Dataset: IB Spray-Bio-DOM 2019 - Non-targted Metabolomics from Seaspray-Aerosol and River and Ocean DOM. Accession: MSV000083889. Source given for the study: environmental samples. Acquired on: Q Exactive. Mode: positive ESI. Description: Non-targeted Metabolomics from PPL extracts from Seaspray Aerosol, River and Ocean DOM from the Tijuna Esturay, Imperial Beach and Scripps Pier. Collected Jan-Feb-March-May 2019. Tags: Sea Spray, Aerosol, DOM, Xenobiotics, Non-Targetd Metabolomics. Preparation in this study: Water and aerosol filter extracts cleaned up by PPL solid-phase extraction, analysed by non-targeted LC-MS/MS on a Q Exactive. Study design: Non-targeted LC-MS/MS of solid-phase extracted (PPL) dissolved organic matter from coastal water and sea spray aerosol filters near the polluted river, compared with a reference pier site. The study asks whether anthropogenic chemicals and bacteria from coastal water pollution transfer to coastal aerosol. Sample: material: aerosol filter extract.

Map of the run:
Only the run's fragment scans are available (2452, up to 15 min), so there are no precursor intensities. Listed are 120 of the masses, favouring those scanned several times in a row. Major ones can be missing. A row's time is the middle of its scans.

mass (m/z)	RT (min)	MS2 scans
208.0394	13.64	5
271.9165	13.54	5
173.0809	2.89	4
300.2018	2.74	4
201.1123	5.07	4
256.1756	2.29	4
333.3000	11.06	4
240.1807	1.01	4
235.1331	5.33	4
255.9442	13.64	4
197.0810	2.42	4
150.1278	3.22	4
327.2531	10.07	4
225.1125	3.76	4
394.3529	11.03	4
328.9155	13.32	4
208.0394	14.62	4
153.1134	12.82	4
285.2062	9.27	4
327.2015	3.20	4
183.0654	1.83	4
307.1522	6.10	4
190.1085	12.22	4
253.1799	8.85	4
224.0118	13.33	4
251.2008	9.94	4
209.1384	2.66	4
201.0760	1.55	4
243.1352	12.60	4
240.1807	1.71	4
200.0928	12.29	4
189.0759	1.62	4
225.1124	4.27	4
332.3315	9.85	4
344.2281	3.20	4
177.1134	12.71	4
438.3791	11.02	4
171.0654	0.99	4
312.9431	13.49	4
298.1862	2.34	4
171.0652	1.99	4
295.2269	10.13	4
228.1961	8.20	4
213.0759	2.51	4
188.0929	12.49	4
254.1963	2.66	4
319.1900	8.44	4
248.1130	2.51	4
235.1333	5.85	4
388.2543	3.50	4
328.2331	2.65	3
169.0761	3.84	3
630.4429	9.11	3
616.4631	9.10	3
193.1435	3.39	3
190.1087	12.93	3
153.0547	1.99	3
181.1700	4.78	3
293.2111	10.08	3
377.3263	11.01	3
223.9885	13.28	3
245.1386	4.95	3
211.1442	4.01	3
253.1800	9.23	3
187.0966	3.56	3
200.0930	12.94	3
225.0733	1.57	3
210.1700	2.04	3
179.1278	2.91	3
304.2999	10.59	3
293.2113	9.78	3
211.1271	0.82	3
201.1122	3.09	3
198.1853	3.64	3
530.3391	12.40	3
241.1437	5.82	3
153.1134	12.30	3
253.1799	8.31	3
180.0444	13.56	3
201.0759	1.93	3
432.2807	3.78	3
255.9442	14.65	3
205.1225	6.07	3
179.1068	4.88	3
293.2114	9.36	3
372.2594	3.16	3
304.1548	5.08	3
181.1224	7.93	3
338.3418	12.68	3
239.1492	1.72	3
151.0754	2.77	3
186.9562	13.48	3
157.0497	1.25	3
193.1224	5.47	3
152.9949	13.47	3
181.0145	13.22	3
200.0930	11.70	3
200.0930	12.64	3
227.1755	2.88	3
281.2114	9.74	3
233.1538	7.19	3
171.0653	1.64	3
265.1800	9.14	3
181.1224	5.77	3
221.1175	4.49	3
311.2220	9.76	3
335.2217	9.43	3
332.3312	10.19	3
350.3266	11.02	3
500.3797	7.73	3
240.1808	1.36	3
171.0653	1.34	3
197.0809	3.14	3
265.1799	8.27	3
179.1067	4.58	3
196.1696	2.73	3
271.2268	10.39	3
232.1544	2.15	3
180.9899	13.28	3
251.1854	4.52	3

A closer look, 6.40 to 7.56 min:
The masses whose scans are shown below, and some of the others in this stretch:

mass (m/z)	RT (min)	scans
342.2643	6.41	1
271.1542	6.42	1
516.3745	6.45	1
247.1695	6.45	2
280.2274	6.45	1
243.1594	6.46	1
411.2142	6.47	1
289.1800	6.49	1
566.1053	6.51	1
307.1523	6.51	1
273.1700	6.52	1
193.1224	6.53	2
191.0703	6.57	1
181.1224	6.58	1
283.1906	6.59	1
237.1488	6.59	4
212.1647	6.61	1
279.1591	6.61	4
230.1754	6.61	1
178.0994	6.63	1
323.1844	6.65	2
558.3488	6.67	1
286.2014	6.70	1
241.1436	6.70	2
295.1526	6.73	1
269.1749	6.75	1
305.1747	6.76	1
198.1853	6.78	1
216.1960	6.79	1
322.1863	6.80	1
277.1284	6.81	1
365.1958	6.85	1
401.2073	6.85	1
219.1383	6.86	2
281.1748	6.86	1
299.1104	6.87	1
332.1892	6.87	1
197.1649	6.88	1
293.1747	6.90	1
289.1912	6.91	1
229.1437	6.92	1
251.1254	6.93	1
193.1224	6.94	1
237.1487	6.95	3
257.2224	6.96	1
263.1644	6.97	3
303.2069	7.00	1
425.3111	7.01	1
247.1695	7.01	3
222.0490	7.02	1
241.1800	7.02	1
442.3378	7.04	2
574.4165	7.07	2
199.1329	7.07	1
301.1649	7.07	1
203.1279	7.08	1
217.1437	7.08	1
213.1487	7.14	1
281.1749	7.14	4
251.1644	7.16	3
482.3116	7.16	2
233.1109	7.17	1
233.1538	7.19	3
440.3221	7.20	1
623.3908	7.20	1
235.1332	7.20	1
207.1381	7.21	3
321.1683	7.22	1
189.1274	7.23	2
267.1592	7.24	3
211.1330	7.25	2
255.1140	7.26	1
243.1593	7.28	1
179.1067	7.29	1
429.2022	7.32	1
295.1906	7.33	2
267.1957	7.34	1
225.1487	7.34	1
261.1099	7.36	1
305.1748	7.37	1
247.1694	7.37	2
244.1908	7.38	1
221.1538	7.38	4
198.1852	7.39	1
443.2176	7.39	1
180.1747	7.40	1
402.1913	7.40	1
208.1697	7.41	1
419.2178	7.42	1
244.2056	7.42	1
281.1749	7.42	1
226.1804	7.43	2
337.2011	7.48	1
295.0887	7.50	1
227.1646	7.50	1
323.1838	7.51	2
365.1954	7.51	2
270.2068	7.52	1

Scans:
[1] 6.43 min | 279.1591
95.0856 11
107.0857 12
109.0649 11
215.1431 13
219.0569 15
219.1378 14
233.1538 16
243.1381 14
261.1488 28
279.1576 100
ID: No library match. Formula: undetermined. Neutral losses: H2O to 261.1488, 2 H2O to 243.1381, CH2O2 to 233.1538, C2H4O2 to 219.1378. Fragments with one fitting formula: 109.0649 C7H9O+, 107.0857 C8H11+, 95.0856 C7H11+.

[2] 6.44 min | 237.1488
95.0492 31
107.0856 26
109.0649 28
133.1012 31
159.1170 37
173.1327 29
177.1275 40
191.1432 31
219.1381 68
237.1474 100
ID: Composition C14H21O3+; not identified further. (p = 1.00).
Annotated peaks: 95.0492 C6H7O+; 107.0856 C8H11+; 109.0649 C7H9O+; 159.1170 C12H15+; 173.1327 C13H17+; 177.1275 C12H17O+; 191.1432 C13H19O+; 219.1381 C14H19O2+; 237.1474 precursor

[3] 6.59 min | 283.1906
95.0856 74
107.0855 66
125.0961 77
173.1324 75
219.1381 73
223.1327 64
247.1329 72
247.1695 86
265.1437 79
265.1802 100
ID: Tentative composition C16H27O4+. This ion alone may not settle the call. (p = 0.82).
Annotated peaks: 95.0856 C7H11+; 107.0855 C8H11+; 125.0961 C8H13O+; 173.1324 C13H17+; 219.1381 C14H19O2+; 223.1327 C13H19O3+; 247.1695 C16H23O2+; 265.1802 C16H25O3+

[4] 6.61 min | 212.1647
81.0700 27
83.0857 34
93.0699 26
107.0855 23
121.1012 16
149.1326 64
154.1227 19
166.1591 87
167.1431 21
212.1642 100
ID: Composition C12H22NO2+; not identified further. (p = 1.00).
Annotated peaks: 81.0700 C6H9+; 83.0857 C6H11+; 93.0699 C7H9+; 107.0855 C8H11+; 149.1326 C11H17+; 154.1227 C9H16NO+; 166.1591 C11H20N+; 167.1431 C11H19O+; 212.1642 precursor

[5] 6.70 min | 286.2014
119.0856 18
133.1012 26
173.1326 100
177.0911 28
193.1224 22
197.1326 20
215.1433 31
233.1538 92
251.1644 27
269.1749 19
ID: Composition C15H28NO4+; not identified further. (p = 1.00).
Annotated peaks: 119.0856 C9H11+; 173.1326 C13H17+; 193.1224 C12H17O2+; 197.1326 C15H17+; 215.1433 C15H19O+; 233.1538 C15H21O2+; 251.1644 C15H23O3+; 269.1749 C15H25O4+

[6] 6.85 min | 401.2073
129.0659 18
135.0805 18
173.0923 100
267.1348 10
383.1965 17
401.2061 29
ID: C22H29N2O5+; most likely C22H28N2O5 as [M+H]+. No structure assigned. (p = 0.99). Class: Benzene and substituted derivatives.
Annotated peaks: 129.0659 C5H9N2O2+; 173.0923 C7H13N2O3+; 267.1348 C13H19N2O4+; 383.1965 C22H27N2O4+; 401.2061 precursor

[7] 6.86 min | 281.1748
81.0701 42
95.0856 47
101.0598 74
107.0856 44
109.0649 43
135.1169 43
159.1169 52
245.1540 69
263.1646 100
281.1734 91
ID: Composition C16H25O4+; not identified further. (p = 0.99).
Annotated peaks: 81.0701 C6H9+; 95.0856 C7H11+; 101.0598 C5H9O2+; 107.0856 C8H11+; 109.0649 C7H9O+; 135.1169 C10H15+; 159.1169 C12H15+; 245.1540 C16H21O2+; 263.1646 C16H23O3+; 281.1734 precursor

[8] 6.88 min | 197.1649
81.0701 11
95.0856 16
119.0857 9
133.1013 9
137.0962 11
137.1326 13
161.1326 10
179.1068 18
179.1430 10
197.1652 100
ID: Tentative composition C11H21N2O+. (p = 0.65).
Annotated peaks: 81.0701 C6H9+; 95.0856 C7H11+; 119.0857 C9H11+; 137.0962 C9H13O+; 137.1326 C10H17+; 197.1652 precursor

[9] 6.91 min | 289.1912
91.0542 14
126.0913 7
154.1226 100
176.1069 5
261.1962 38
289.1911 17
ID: C17H25N2O2+; most likely C17H24N2O2 as [M+H]+. No structure assigned. (p = 0.85).
Annotated peaks: 91.0542 C7H7+; 126.0913 C7H12NO+; 154.1226 C9H16NO+; 176.1069 C11H14NO+; 261.1962 C16H25N2O+; 289.1911 precursor

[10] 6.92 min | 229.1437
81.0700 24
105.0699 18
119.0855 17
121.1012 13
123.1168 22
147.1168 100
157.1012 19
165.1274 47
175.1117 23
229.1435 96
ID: [M+H]+ of C12H20O4. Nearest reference: FA 12:2;O2; the fit is partial. Belongs to fatty acid.
Annotated peaks: 81.0700 C6H9+; 105.0699 C8H9+; 119.0855 C9H11+; 123.1168 C9H15+; 147.1168 C11H15+; 157.1012 C12H13+; 165.1274 C11H17O+; 175.1117 C12H15O+; 229.1435 precursor

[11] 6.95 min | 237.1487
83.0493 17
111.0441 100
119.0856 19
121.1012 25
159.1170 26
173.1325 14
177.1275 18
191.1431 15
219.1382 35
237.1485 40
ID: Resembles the [M+H]+ spectrum of 7-methylidene-10-oxo-4-propan-2-ylundec-5-enoic acid (C=C(C=CC(CCC(=O)O)C(C)C)CCC(C)=O, m/z 253.1798); the precursor differs by -CH4. That gives C14H20O3 ([M+H]+). The scaffold is a hypothesis.
Annotated peaks: 111.0441 C6H7O2+; 119.0856 C9H11+; 159.1170 C12H15+; 173.1325 C13H17+; 177.1275 C12H17O+; 219.1382 C14H19O2+; 237.1485 precursor

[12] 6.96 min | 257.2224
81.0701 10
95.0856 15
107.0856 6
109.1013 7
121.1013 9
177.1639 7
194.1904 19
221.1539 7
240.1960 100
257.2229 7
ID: Tentative composition C14H29N2O2+. (p = 0.81).
Annotated peaks: 81.0701 C6H9+; 95.0856 C7H11+; 107.0856 C8H11+; 109.1013 C8H13+; 177.1639 C13H21+; 194.1904 C13H24N+; 240.1960 C14H26NO2+; 257.2229 precursor

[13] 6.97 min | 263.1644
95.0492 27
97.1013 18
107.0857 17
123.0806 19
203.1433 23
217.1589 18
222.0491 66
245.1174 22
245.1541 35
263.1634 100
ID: Composition C16H23O3+; not identified further. (p = 1.00).
Annotated peaks: 95.0492 C6H7O+; 97.1013 C7H13+; 107.0857 C8H11+; 203.1433 C14H19O+; 217.1589 C15H21O+; 245.1541 C16H21O2+; 263.1634 precursor

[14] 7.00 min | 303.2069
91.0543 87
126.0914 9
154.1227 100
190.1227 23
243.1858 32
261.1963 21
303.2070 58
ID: C18H27N2O2+; most likely C18H26N2O2 as [M+H]+. No structure assigned. (p = 0.97).
Annotated peaks: 91.0543 C7H7+; 126.0914 C7H12NO+; 154.1227 C9H16NO+; 190.1227 C12H16NO+; 243.1858 C16H23N2+; 261.1963 C16H25N2O+; 303.2070 precursor
Chance of each structure for C18H26N2O2 [M+H]+: 0.15 CC(=O)N(CCCN1CCCCCC1=O)Cc1ccccc1 (in silico); 0.85 none of these

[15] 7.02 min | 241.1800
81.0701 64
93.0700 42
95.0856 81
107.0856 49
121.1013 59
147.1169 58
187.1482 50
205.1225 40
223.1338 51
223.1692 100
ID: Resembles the [M+H-H2O]+ spectrum of FA 18:2;O3 (m/z 311.2217); the precursor differs by -C4H6O. Ion formula C14H25O3+. The formula is firmer than the structure.
Annotated peaks: 81.0701 C6H9+; 93.0700 C7H9+; 95.0856 C7H11+; 107.0856 C8H11+; 147.1169 C11H15+; 187.1482 C14H19+; 223.1692 C14H23O2+

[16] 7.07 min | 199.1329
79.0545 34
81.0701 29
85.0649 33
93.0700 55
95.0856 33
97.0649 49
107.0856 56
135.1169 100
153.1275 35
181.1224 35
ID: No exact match. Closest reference: 10-Hydroxydecanoic acid, O=C(O)CCCCCCCCCO ([M+H-H2O]+ 171.1380), shifted by +27.9949 (+CO). That gives C11H19O3+. The link is tentative.
Annotated peaks: 79.0545 C6H7+; 81.0701 C6H9+; 85.0649 C5H9O+; 93.0700 C7H9+; 95.0856 C7H11+; 97.0649 C6H9O+; 107.0856 C8H11+; 135.1169 C10H15+; 153.1275 C10H17O+; 181.1224 C11H17O2+

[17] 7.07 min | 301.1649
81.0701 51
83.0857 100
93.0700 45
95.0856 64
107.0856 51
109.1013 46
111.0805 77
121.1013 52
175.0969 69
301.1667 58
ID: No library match. Candidate ion formulas, none certain: C15H25O6+, score 0.85. If right, neutral C15H24O6, [M+H]+. Assuming C15H25O6+: peaks explained: 175.0969 C8H15O4+, 111.0805 C7H11O+, 109.1013 C8H13+, 107.0856 C8H11+, 95.0856 C7H11+, 93.0700 C7H9+, 83.0857 C6H11+, 81.0701 C6H9+.

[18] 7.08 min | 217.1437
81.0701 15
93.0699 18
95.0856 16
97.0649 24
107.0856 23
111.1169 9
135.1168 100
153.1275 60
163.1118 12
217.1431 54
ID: Likely Undecanedioic acid, O=C(O)CCCCCCCCCC(=O)O (C11H20O4, [M+H]+). (p = 0.76). Class: Fatty Acyls.
Annotated peaks: 81.0701 C6H9+; 93.0699 C7H9+; 95.0856 C7H11+; 97.0649 C6H9O+; 107.0856 C8H11+; 111.1169 C8H15+; 135.1168 C10H15+; 153.1275 C10H17O+; 163.1118 C11H15O+; 217.1431 precursor
Chance of each structure for C11H20O4 [M+H]+: 0.76 Undecanedioic acid, O=C(O)CCCCCCCCCC(=O)O; 0.24 none of these

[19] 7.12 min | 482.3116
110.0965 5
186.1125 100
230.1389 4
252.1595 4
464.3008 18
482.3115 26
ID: Composition C26H44NO7+; not identified further. (p = 0.99).
Annotated peaks: 110.0965 C7H12N+; 186.1125 C9H16NO3+; 230.1389 C11H20NO4+; 252.1595 C14H22NO3+; 464.3008 C26H42NO6+; 482.3115 precursor

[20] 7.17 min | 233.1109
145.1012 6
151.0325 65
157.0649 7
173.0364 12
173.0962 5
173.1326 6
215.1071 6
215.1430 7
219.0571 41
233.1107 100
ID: Tentatively N-Cyclohexyl-1,3-benzothiazol-2-amine, c1ccc2sc(NC3CCCCC3)nc2c1 or a related isomer (C13H16N2S, [M+H]+).

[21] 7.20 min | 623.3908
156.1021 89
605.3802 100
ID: Best formula C33H54N2O9 as [M+H]+; not identified further.
Annotated peaks: 156.1021 C8H14NO2+; 605.3802 C33H53N2O8+

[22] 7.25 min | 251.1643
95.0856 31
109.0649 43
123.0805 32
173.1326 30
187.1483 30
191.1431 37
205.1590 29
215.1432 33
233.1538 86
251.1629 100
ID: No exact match. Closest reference: artemisinin, CC1CCC2C(C)C(=O)OC3OC4(C)CCC1C32OO4 ([M+H-H2O]+ 265.1434), shifted by -13.9793 (+H2 -O). That gives C15H23O3+. The scaffold is a hypothesis.
Annotated peaks: 95.0856 C7H11+; 109.0649 C7H9O+; 173.1326 C13H17+; 187.1483 C14H19+; 191.1431 C13H19O+; 205.1590 C14H21O+; 215.1432 C15H19O+; 233.1538 C15H21O2+; 251.1629 precursor

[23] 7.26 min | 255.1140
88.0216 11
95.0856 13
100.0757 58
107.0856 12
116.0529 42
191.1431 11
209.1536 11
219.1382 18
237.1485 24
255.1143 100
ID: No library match. Formula: undetermined. Neutral losses: HCl to 219.1382. Fragments with one fitting formula: 107.0856 C8H11+, 100.0757 C5H10NO+, 95.0856 C7H11+.

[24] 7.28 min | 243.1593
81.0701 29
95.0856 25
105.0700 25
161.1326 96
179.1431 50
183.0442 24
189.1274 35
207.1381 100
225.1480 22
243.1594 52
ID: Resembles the [M+H]+ spectrum of Dodecanedioic acid (O=C(O)CCCCCCCCCCC(=O)O, m/z 231.1591); the precursor differs by +C. Likely C13H22O4, observed as [M+H]+. The link is tentative.
Annotated peaks: 81.0701 C6H9+; 95.0856 C7H11+; 105.0700 C8H9+; 161.1326 C12H17+; 179.1431 C12H19O+; 189.1274 C13H17O+; 207.1381 C13H19O2+; 225.1480 C13H21O3+; 243.1594 precursor

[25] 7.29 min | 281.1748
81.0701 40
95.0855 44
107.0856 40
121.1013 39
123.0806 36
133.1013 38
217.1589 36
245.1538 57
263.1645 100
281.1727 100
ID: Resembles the [M+H-H2O]+ spectrum of 5-hydroxyculmorin (CC1(C)C(O)CCC2(C)C3C(O)CC2(C)C(O)C31, m/z 237.1849); the precursor differs by +CO2. Ion formula C16H25O4+. Treat the relationship as a lead only.
Annotated peaks: 81.0701 C6H9+; 95.0855 C7H11+; 107.0856 C8H11+; 245.1538 C16H21O2+; 263.1645 C16H23O3+; 281.1727 precursor

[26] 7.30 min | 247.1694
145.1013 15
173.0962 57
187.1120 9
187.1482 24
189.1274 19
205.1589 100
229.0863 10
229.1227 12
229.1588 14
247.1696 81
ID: Composition C16H23O2+; not identified further. (p = 1.00).
Annotated peaks: 145.1013 C11H13+; 173.0962 C12H13O+; 187.1120 C13H15O+; 187.1482 C14H19+; 189.1274 C13H17O+; 205.1589 C14H21O+; 229.1588 C16H21O+; 247.1696 precursor

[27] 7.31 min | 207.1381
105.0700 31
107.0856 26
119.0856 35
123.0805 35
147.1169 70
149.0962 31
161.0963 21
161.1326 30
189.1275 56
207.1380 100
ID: Composition C13H19O2+; not identified further. (p = 1.00).
Annotated peaks: 105.0700 C8H9+; 107.0856 C8H11+; 119.0856 C9H11+; 147.1169 C11H15+; 149.0962 C10H13O+; 161.0963 C11H13O+; 161.1326 C12H17+; 189.1275 C13H17O+; 207.1380 precursor

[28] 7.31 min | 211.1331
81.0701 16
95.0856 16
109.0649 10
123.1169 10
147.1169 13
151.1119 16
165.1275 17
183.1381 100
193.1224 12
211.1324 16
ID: Composition C12H19O3+; not identified further. (p = 1.00).
Annotated peaks: 81.0701 C6H9+; 95.0856 C7H11+; 109.0649 C7H9O+; 123.1169 C9H15+; 147.1169 C11H15+; 151.1119 C10H15O+; 165.1275 C11H17O+; 183.1381 C11H19O2+; 193.1224 C12H17O2+; 211.1324 precursor

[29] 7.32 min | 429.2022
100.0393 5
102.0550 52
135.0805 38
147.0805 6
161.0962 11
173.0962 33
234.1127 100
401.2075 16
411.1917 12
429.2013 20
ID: C23H29N2O6+; most likely C23H28N2O6 as [M+H]+. No structure assigned. (p = 0.83).
Annotated peaks: 100.0393 C4H6NO2+; 102.0550 C4H8NO2+; 147.0805 C10H11O+; 161.0962 C11H13O+; 173.0962 C12H13O+; 234.1127 C13H16NO3+; 401.2075 C22H29N2O5+; 411.1917 C23H27N2O5+; 429.2013 precursor
Chance of each structure for C23H28N2O6 [M+H]+: 0.15 CC(C)(c1ccc(OCC(O)CNC=O)cc1)c1ccc(OCC2CNC(=O)O2)cc1 (in silico); 0.85 none of these

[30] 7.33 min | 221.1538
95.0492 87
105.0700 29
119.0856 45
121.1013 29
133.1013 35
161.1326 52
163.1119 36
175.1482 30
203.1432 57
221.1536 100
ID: Composition C14H21O2+; not identified further. (p = 1.00).
Annotated peaks: 95.0492 C6H7O+; 105.0700 C8H9+; 119.0856 C9H11+; 161.1326 C12H17+; 163.1119 C11H15O+; 175.1482 C13H19+; 203.1432 C14H19O+; 221.1536 precursor

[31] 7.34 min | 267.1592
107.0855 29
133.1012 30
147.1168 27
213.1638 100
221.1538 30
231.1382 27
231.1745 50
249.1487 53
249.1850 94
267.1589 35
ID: Composition C15H23O4+; not identified further. (p = 1.00).
Annotated peaks: 107.0855 C8H11+; 147.1168 C11H15+; 221.1538 C14H21O2+; 231.1382 C15H19O2+; 249.1487 C15H21O3+; 267.1589 precursor

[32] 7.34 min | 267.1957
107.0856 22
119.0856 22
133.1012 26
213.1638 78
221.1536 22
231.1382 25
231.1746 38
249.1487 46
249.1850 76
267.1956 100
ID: C16H27O3+; most likely C16H26O3 as [M+H]+. No structure assigned. (p = 0.92).
Annotated peaks: 107.0856 C8H11+; 119.0856 C9H11+; 213.1638 C16H21+; 221.1536 C14H21O2+; 231.1746 C16H23O+; 249.1850 C16H25O2+; 267.1956 precursor

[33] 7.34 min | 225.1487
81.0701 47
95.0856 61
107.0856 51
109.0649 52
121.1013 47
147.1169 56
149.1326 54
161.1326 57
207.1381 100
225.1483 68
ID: Composition C13H21O3+; not identified further. (p = 1.00).
Annotated peaks: 81.0701 C6H9+; 95.0856 C7H11+; 107.0856 C8H11+; 109.0649 C7H9O+; 147.1169 C11H15+; 149.1326 C11H17+; 161.1326 C12H17+; 207.1381 C13H19O2+; 225.1483 precursor

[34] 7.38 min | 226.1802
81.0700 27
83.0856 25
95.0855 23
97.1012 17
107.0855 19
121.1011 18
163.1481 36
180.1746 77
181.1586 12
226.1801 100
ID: Level 3: related to the [M+H-H2O]+ ion of Brassylic acid, O=C(O)CCCCCCCCCCCC(=O)O, with +HN -O (-0.9840 Da). That gives C13H24NO2+. Suggests O replaced by NH (such as acid to amide). The link is tentative.
Annotated peaks: 81.0700 C6H9+; 83.0856 C6H11+; 95.0855 C7H11+; 97.1012 C7H13+; 107.0855 C8H11+; 163.1481 C12H19+; 180.1746 C12H22N+; 181.1586 C12H21O+; 226.1801 precursor

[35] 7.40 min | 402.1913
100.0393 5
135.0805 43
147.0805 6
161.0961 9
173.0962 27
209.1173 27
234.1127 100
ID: Composition C22H28NO6+; not identified further. (p = 0.98). Class: Benzene and substituted derivatives.
Annotated peaks: 100.0393 C4H6NO2+; 147.0805 C10H11O+; 161.0961 C11H13O+; 173.0962 C12H13O+; 209.1173 C12H17O3+; 234.1127 C13H16NO3+

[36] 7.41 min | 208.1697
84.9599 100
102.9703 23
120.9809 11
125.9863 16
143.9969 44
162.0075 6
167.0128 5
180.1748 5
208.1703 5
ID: Composition C13H22NO+; not identified further. This ion alone may not settle the call. Some main peaks are unassigned, so the spectrum may be mixed.

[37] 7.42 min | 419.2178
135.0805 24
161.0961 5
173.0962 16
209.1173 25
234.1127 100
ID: C22H31N2O6+; most likely C22H27NO6 as [M+NH4]+. No structure assigned. (p = 0.99). Class: Benzene and substituted derivatives.
Annotated peaks: 161.0961 C11H13O+; 173.0962 C12H13O+; 209.1173 C12H17O3+; 234.1127 C13H16NO3+
Chance of each structure for C22H27NO6 [M+NH4]+: 0.19 CC(C)(c1ccc(OCC(O)CO)cc1)c1ccc(OCC2CNC(=O)O2)cc1 (in silico); 0.81 none of these

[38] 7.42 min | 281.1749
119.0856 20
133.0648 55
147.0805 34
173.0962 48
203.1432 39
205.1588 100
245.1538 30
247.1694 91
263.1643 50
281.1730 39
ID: Composition C16H25O4+; not identified further. (p = 1.00).
Annotated peaks: 119.0856 C9H11+; 133.0648 C9H9O+; 147.0805 C10H11O+; 203.1432 C14H19O+; 205.1588 C14H21O+; 245.1538 C16H21O2+; 263.1643 C16H23O3+; 281.1730 precursor

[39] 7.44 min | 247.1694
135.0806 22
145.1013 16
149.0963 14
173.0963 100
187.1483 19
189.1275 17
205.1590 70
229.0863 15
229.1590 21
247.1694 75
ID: Composition C16H23O2+; not identified further. (p = 1.00).
Annotated peaks: 145.1013 C11H13+; 149.0963 C10H13O+; 173.0963 C12H13O+; 187.1483 C14H19+; 189.1275 C13H17O+; 205.1590 C14H21O+; 229.1590 C16H21O+; 247.1694 precursor

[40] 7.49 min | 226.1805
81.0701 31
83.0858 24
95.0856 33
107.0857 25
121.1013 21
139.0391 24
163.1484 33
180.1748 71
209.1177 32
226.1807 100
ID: Composition C13H24NO2+; not identified further. (p = 0.99).
Annotated peaks: 81.0701 C6H9+; 83.0858 C6H11+; 95.0856 C7H11+; 107.0857 C8H11+; 163.1484 C12H19+; 180.1748 C12H22N+; 226.1807 precursor

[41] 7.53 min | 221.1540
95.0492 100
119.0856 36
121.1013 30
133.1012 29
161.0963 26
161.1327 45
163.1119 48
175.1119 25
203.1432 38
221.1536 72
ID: Composition C14H21O2+; not identified further. (p = 1.00).
Annotated peaks: 95.0492 C6H7O+; 119.0856 C9H11+; 161.0963 C11H13O+; 161.1327 C12H17+; 163.1119 C11H15O+; 175.1119 C12H15O+; 203.1432 C14H19O+; 221.1536 precursor

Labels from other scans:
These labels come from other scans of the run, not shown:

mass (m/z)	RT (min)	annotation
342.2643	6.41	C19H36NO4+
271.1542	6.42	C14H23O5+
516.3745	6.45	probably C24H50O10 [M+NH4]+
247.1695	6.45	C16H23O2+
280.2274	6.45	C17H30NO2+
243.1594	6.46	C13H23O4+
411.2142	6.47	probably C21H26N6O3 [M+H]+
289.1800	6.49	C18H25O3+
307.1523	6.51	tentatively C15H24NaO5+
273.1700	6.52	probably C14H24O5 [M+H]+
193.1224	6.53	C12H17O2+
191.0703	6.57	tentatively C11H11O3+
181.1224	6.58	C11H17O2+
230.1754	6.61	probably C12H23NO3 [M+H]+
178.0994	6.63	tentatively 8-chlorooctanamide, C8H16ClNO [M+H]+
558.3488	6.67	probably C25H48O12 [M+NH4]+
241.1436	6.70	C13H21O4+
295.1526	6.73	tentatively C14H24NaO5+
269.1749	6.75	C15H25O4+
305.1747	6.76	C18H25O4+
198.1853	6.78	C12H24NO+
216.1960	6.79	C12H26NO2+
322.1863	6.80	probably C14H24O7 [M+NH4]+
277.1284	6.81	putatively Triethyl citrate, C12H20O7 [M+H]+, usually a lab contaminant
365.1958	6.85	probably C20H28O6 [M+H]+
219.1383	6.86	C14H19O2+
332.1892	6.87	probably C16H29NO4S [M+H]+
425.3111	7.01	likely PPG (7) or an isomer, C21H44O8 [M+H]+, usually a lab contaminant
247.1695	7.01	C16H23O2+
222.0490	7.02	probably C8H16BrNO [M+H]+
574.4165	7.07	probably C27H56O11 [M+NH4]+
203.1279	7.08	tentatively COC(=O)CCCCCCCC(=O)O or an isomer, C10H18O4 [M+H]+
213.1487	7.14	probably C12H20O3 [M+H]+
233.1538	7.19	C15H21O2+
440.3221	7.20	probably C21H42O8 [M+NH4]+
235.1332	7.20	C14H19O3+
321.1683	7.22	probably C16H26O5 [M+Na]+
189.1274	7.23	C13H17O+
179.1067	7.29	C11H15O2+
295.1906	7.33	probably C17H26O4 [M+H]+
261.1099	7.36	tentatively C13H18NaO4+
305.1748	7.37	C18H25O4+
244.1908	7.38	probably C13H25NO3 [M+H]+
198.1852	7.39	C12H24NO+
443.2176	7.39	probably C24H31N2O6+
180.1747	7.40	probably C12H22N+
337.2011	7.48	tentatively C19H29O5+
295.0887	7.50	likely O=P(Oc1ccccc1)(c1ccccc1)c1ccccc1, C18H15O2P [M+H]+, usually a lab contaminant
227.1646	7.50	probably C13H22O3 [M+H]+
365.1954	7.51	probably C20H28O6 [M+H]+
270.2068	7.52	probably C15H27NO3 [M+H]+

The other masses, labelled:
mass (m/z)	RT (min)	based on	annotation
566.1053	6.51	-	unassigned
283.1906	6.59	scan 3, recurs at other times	tentatively C16H27O4+ (perhaps background, or a peak's tail)
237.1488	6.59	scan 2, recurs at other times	C14H21O3+ (perhaps background, or a peak's tail)
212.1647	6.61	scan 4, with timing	probably [M+H-H2O]+ of the molecule that gives 230.1754 (C12H23NO3)
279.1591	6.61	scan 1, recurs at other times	unassigned (perhaps background, or a peak's tail)
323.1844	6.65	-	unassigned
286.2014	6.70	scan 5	C15H28NO4+
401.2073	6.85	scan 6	probably C22H28N2O5 [M+H]+
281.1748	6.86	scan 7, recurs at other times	C16H25O4+ (perhaps background, or a peak's tail)
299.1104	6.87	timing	probably [M+Na]+ of the molecule that gives 277.1284 (putatively Triethyl citrate), usually a lab contaminant
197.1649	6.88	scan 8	tentatively C11H21N2O+
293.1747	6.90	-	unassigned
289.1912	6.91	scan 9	probably C17H24N2O2 [M+H]+
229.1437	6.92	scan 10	tentatively FA 12:2;O2 or an isomer, C12H20O4 [M+H]+
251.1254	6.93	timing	probably [M+Na]+ of the molecule that gives 229.1437 (tentatively FA 12:2;O2 or an isomer)
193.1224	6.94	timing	probably [M+H-2H2O]+ of the molecule that gives 229.1437 (tentatively FA 12:2;O2 or an isomer)
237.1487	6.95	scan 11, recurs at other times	probably C14H20O3 [M+H]+ (perhaps background, or a peak's tail)
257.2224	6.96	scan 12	tentatively C14H29N2O2+
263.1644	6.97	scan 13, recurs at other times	C16H23O3+ (perhaps background, or a peak's tail)
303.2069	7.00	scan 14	probably C18H26N2O2 [M+H]+
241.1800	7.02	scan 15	C14H25O3+
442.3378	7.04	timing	probably [M+NH4]+ of the molecule that gives 425.3111 (likely PPG (7) or an isomer), usually a lab contaminant
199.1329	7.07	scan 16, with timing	probably [M+H-H2O]+ of the molecule that gives 217.1437 (likely Undecanedioic acid)
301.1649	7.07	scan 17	unassigned
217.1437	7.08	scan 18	likely Undecanedioic acid, C11H20O4 [M+H]+
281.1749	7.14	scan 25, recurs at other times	C16H25O4+ (perhaps background, or a peak's tail)
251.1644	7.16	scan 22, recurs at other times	C15H23O3+ (perhaps background, or a peak's tail)
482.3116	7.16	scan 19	C26H44NO7+
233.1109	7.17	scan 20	tentatively N-Cyclohexyl-1,3-benzothiazol-2-amine or an isomer, C13H16N2S [M+H]+, usually a lab contaminant
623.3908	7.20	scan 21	probably C33H54N2O9 [M+H]+
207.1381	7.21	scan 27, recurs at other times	C13H19O2+ (perhaps background, or a peak's tail)
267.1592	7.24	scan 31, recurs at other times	C15H23O4+ (perhaps background, or a peak's tail)
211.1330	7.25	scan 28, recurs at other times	C12H19O3+ (perhaps background, or a peak's tail)
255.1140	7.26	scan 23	unassigned
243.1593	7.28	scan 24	probably C13H22O4 [M+H]+
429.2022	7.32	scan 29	probably C23H28N2O6 [M+H]+
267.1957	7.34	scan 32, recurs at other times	probably C16H26O3 [M+H]+ (perhaps background, or a peak's tail)
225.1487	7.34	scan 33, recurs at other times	C13H21O3+ (perhaps background, or a peak's tail)
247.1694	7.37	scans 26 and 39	C16H23O2+
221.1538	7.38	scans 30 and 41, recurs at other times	C14H21O2+ (perhaps background, or a peak's tail)
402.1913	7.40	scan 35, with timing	probably [M+H]+ of the molecule that gives 419.2178 (C22H27NO6)
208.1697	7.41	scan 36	probably C13H22NO+ (the spectrum may be mixed)
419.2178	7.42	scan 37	probably C22H27NO6 [M+NH4]+
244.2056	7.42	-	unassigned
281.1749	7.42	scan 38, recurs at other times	C16H25O4+ (perhaps background, or a peak's tail)
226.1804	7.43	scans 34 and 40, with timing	probably [M+H-H2O]+ of the molecule that gives 244.1908 (C13H25NO3)
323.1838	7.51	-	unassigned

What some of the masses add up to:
- At 6.61 min, 2 masses probably come from one molecule, C12H23NO3: 230.1754 [M+H]+ and 212.1647 [M+H-H2O]+.
- At 6.81 min, 2 masses probably come from one molecule, putatively Triethyl citrate (C12H20O7), usually a lab contaminant: 277.1284 [M+H]+ and 299.1104 [M+Na]+.
- At 6.92 min, 3 masses probably come from one molecule, tentatively FA 12:2;O2 or an isomer (C12H20O4): 229.1437 [M+H]+, 251.1254 [M+Na]+ and 193.1224 [M+H-2H2O]+.
- At 7.01 min, 2 masses probably come from one molecule, likely PPG (7) or an isomer (C21H44O8), usually a lab contaminant: 425.3111 [M+H]+ and 442.3378 [M+NH4]+.
- At 7.08 min, 2 masses probably come from one molecule, likely Undecanedioic acid (C11H20O4): 217.1437 [M+H]+ and 199.1329 [M+H-H2O]+.
- At 7.38 min, 2 masses probably come from one molecule, C13H25NO3: 244.1908 [M+H]+ and 226.1804 [M+H-H2O]+.
- At 7.42 min, 2 masses probably come from one molecule, C22H27NO6: 419.2178 [M+NH4]+ and 402.1913 [M+H]+.